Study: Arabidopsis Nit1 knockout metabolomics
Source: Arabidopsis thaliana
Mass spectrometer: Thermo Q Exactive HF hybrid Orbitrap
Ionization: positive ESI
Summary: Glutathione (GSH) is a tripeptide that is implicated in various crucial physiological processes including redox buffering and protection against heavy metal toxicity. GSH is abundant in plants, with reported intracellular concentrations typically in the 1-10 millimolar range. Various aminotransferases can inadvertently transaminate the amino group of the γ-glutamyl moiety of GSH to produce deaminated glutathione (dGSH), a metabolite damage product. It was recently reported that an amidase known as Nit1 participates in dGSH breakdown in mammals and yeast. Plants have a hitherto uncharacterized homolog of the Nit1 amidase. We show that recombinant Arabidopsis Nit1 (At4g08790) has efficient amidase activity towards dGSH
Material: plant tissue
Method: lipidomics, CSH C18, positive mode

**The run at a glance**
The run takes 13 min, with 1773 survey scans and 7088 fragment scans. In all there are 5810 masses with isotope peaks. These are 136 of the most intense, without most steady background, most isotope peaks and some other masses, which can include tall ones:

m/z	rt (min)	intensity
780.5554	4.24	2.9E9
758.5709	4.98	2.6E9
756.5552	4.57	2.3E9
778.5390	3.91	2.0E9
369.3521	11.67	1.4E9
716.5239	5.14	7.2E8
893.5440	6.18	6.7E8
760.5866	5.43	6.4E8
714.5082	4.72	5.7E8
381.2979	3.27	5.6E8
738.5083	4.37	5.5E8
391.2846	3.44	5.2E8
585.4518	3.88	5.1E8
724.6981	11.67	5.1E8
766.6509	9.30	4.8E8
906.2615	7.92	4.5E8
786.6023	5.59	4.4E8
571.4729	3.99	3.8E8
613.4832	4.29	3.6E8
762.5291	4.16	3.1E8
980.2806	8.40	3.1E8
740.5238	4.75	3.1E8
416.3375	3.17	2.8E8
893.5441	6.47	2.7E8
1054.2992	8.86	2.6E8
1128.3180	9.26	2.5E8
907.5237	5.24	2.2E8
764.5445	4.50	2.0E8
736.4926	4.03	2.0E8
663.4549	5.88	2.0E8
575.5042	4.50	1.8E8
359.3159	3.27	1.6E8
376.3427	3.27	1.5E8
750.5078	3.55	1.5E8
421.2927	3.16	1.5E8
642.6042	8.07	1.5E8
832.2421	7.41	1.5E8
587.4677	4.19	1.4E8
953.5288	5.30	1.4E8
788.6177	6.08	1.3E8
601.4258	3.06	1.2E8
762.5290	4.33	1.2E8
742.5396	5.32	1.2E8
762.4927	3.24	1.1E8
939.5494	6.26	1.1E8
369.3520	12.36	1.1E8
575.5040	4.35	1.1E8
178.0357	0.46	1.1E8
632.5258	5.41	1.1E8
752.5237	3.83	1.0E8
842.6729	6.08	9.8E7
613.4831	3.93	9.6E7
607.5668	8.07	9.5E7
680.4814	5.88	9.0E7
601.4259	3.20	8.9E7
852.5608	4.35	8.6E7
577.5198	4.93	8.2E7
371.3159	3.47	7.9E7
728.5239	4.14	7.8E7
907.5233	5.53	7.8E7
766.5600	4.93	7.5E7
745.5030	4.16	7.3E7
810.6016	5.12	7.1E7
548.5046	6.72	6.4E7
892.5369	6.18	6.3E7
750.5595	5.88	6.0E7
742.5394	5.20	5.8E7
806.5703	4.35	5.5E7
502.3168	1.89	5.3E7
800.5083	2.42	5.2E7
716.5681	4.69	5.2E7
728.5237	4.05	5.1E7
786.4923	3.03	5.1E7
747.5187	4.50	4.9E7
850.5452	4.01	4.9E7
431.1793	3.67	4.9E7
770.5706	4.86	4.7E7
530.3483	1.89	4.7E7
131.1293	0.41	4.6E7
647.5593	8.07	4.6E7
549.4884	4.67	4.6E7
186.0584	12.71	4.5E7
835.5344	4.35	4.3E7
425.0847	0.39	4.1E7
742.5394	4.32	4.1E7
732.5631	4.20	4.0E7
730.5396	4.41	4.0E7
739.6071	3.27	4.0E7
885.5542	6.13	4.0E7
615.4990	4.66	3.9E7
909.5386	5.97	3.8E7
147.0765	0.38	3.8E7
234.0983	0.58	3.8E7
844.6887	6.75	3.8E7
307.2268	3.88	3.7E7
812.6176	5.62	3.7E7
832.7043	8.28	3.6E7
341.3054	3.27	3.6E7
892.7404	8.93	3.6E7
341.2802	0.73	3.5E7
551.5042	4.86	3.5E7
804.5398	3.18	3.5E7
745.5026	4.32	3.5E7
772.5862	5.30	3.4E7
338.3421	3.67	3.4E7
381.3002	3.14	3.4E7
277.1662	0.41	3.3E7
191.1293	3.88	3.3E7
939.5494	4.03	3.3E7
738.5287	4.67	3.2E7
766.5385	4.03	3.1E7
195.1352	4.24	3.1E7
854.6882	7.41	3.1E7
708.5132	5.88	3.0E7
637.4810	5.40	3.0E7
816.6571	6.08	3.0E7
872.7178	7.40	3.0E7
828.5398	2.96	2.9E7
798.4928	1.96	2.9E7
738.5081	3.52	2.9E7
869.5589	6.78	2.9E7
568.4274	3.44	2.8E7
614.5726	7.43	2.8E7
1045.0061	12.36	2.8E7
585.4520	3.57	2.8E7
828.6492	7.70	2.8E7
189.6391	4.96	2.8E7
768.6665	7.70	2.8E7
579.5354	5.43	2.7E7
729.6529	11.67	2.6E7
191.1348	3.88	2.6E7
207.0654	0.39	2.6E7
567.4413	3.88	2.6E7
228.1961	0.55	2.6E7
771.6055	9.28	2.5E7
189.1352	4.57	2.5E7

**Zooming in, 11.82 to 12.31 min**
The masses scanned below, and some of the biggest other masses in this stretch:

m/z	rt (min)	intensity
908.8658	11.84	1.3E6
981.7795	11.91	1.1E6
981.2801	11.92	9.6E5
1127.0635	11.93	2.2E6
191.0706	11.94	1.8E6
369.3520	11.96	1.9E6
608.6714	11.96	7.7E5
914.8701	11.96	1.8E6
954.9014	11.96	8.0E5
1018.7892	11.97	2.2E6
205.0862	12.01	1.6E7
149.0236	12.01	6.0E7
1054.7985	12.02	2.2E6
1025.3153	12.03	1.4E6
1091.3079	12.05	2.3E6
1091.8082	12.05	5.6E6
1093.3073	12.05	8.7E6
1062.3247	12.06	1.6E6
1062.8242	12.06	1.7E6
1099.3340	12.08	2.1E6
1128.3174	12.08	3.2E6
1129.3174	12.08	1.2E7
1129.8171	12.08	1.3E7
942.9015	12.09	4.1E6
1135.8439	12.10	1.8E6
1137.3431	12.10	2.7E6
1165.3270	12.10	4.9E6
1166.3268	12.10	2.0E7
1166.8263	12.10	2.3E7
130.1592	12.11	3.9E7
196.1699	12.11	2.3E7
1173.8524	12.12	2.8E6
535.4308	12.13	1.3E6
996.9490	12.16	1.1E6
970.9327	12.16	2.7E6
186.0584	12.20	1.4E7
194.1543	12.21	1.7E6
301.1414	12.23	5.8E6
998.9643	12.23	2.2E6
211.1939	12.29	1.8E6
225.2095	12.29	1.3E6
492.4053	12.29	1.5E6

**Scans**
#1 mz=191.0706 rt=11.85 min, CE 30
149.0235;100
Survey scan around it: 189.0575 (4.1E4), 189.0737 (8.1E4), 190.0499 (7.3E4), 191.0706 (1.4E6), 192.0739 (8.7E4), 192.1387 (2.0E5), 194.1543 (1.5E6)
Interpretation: Composition C11H11O3+; not identified further.
Candidates for C11H12O4 [M+H-H2O]+, with the chance of each: 0.40 2-propoxycarbonylbenzoic acid, CCCOC(=O)c1ccccc1C(=O)O; 0.60 something else
Annotated peaks: 149.0235 C8H5O3+

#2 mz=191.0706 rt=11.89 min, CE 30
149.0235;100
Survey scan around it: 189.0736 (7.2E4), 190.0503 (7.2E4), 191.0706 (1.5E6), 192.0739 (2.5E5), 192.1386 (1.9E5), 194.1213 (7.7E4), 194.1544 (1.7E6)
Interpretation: Composition C11H11O3+; not identified further.
Candidates for C11H12O4 [M+H-H2O]+, with the chance of each: 0.40 2-propoxycarbonylbenzoic acid, CCCOC(=O)c1ccccc1C(=O)O; 0.60 something else
Annotated peaks: 149.0235 C8H5O3+

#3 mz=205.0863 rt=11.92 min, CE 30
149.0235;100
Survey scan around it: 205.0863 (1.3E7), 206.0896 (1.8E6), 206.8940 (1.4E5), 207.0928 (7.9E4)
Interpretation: Composition C12H13O3+; not identified further.
Candidates, with the chance of each: 0.10 Monobutyl phthalate, CCCCOC(=O)c1ccccc1C(=O)O as [M+H-H2O]+; 0.03 4-acetyl-2-prop-2-enoxybenzaldehyde, C=CCOc1cc(C(C)=O)ccc1C=O as [M+H]+; 0.87 something else
Annotated peaks: 149.0235 C8H5O3+

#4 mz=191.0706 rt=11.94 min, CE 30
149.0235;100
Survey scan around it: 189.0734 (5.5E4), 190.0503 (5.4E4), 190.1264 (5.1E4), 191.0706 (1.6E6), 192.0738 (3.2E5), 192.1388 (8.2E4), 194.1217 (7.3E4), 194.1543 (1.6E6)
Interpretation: Composition C11H11O3+; not identified further.
Candidates for C11H12O4 [M+H-H2O]+, with the chance of each: 0.40 2-propoxycarbonylbenzoic acid, CCCOC(=O)c1ccccc1C(=O)O; 0.60 something else
Annotated peaks: 149.0235 C8H5O3+

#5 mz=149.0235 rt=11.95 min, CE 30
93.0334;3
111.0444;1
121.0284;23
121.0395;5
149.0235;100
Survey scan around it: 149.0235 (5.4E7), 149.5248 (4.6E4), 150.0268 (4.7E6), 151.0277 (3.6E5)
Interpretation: Composition C8H5O3+; not identified further.
Annotated peaks: 93.0334 C6H5O+; 121.0284 C7H5O2+; 149.0235 C8H5O3+ precursor

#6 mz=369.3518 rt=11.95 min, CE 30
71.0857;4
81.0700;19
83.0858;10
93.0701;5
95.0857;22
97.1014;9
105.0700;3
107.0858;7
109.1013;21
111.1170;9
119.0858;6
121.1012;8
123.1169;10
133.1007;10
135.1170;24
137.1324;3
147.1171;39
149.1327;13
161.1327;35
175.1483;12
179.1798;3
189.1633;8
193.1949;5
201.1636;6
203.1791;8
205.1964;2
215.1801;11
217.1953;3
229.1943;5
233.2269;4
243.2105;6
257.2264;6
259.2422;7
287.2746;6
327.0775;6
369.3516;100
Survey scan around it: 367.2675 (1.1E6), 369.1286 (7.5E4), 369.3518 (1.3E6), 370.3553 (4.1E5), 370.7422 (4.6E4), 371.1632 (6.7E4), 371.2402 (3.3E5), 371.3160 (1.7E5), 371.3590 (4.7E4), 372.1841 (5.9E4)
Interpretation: Composition C27H45+; not identified further.
Annotated peaks: 71.0857 C5H11+; 81.0700 C6H9+; 83.0858 C6H11+; 93.0701 C7H9+; 95.0857 C7H11+; 97.1014 C7H13+; 105.0700 C8H9+; 107.0858 C8H11+; 109.1013 C8H13+; 111.1170 C8H15+; 119.0858 C9H11+; 121.1012 C9H13+; 123.1169 C9H15+; 133.1007 C10H13+; 135.1170 C10H15+; 137.1324 C10H17+; 147.1171 C11H15+; 149.1327 C11H17+; 161.1327 C12H17+; 175.1483 C13H19+; 179.1798 C13H23+; 189.1633 C14H21+; 193.1949 C14H25+; 201.1636 C15H21+; 203.1791 C15H23+; 215.1801 C16H23+; 217.1953 C16H25+; 233.2269 C17H29+; 243.2105 C18H27+; 257.2264 C19H29+; 259.2422 C19H31+; 287.2746 C21H35+; 369.3516 C27H45+ precursor

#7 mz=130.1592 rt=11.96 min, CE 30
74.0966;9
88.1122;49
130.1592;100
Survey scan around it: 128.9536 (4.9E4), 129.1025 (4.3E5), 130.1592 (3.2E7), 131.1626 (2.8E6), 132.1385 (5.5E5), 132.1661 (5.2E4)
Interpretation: Composition C8H20N+; not identified further. Likely class: Organonitrogen compounds.
Annotated peaks: 74.0966 C4H12N+; 88.1122 C5H14N+; 130.1592 C8H20N+ precursor

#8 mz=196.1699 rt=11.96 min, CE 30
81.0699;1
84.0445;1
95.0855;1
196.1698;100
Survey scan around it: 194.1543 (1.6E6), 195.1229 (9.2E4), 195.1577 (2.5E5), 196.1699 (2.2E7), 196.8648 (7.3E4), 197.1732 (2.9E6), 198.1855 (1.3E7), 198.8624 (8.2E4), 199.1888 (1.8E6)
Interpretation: Composition C12H22NO+; not identified further.
Annotated peaks: 81.0699 C6H9+; 84.0445 C4H6NO+; 95.0855 C7H11+; 196.1698 C12H22NO+ precursor

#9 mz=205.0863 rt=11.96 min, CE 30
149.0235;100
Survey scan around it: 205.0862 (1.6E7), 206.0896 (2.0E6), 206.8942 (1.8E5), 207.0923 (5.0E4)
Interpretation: Composition C12H13O3+; not identified further.
Annotated peaks: 149.0235 C8H5O3+

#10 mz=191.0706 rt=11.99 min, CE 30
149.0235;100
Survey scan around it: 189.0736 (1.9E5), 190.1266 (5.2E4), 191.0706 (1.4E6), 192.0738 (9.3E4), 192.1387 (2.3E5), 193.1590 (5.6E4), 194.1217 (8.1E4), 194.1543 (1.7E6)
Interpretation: Composition C11H11O3+; not identified further.
Candidates for C11H12O4 [M+H-H2O]+, with the chance of each: 0.40 2-propoxycarbonylbenzoic acid, CCCOC(=O)c1ccccc1C(=O)O; 0.60 something else
Annotated peaks: 149.0235 C8H5O3+

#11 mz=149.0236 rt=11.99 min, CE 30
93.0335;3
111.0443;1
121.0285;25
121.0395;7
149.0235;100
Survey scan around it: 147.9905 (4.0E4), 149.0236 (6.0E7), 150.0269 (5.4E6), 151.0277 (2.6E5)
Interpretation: Composition C8H5O3+; not identified further.
Annotated peaks: 93.0335 C6H5O+; 121.0285 C7H5O2+; 149.0235 C8H5O3+ precursor

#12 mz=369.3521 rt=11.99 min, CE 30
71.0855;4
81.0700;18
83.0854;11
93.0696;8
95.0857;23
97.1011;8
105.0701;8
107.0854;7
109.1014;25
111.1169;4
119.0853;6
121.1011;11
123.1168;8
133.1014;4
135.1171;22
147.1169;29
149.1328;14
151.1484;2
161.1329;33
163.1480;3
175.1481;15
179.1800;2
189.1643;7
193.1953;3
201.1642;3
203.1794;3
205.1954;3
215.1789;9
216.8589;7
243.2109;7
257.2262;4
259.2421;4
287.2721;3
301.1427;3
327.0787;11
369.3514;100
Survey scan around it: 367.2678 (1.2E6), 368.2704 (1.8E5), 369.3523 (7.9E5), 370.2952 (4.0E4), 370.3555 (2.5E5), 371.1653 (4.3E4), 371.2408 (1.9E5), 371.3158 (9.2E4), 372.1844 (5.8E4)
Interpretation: Composition C27H45+; not identified further.
Annotated peaks: 71.0855 C5H11+; 81.0700 C6H9+; 83.0854 C6H11+; 93.0696 C7H9+; 95.0857 C7H11+; 97.1011 C7H13+; 105.0701 C8H9+; 107.0854 C8H11+; 109.1014 C8H13+; 111.1169 C8H15+; 119.0853 C9H11+; 121.1011 C9H13+; 123.1168 C9H15+; 133.1014 C10H13+; 135.1171 C10H15+; 147.1169 C11H15+; 149.1328 C11H17+; 151.1484 C11H19+; 161.1329 C12H17+; 163.1480 C12H19+; 175.1481 C13H19+; 179.1800 C13H23+; 189.1643 C14H21+; 193.1953 C14H25+; 201.1642 C15H21+; 203.1794 C15H23+; 205.1954 C15H25+; 215.1789 C16H23+; 243.2109 C18H27+; 257.2262 C19H29+; 259.2421 C19H31+; 369.3514 C27H45+ precursor

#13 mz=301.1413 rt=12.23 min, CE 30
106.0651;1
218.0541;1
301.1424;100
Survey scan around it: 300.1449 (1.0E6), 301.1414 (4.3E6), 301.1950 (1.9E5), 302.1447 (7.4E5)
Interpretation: Composition C16H22NaO4+; not identified further. This ion alone may not settle the call.

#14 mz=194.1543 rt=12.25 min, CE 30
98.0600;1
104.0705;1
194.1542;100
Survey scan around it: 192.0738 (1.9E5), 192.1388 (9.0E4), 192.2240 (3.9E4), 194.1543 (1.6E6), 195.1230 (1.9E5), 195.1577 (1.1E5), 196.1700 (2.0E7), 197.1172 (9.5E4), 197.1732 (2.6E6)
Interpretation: Best ion formula, uncertain: C12H20NO+.

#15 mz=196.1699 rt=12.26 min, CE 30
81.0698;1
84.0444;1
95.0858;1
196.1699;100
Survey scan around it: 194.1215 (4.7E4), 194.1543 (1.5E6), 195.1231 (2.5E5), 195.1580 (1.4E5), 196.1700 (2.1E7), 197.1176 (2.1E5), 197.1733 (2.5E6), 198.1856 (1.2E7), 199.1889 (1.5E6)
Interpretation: Composition C12H22NO+; not identified further.
Annotated peaks: 81.0698 C6H9+; 84.0444 C4H6NO+; 95.0858 C7H11+; 196.1699 C12H22NO+ precursor

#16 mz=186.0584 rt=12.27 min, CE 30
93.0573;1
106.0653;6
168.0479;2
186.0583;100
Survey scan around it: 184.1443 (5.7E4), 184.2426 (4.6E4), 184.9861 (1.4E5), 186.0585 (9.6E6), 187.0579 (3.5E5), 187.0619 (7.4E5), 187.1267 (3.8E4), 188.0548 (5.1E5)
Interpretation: Best ion formula, uncertain: C8H12NO2S+. The call may need more than this one scan.
Annotated peaks: 93.0573 C6H7N+•; 106.0653 C7H8N+; 168.0479 C8H10NOS+; 186.0583 C8H12NO2S+ precursor

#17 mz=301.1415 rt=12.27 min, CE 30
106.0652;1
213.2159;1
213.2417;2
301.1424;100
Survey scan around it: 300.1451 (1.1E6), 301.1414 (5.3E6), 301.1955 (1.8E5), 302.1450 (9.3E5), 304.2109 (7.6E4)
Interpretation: Composition C16H22NaO4+; not identified further. This ion alone may not settle the call.

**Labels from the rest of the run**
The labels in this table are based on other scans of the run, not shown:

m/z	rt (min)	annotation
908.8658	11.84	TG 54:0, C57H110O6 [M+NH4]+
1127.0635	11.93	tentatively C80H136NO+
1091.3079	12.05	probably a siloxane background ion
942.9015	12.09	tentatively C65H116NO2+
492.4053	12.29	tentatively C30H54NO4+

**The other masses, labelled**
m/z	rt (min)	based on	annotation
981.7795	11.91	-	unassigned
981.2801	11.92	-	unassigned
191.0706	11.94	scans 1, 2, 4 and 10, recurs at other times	C11H11O3+ (perhaps background, or a peak's tail)
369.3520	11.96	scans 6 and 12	C27H45+
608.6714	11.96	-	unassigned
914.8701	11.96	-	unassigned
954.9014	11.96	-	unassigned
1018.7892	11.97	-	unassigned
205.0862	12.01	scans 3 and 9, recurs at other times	C12H13O3+ (perhaps background, or a peak's tail)
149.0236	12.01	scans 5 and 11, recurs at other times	C8H5O3+ (perhaps background, or a peak's tail)
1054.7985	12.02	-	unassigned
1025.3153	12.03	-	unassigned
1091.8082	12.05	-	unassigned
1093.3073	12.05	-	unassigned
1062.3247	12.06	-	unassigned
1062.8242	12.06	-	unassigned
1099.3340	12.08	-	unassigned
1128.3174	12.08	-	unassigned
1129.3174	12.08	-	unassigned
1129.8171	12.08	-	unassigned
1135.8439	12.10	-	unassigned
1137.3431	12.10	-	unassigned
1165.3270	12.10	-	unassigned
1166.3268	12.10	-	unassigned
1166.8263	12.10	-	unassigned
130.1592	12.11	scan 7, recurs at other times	C8H20N+ (perhaps background, or a peak's tail)
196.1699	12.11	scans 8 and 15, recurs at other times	C12H22NO+ (perhaps background, or a peak's tail)
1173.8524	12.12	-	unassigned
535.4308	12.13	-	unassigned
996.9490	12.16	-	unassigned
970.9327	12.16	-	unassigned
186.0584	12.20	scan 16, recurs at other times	tentatively C8H12NO2S+ (perhaps background, or a peak's tail)
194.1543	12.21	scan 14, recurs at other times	tentatively C12H20NO+ (perhaps background, or a peak's tail)
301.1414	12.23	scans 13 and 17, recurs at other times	probably C16H22NaO4+ (perhaps background, or a peak's tail)
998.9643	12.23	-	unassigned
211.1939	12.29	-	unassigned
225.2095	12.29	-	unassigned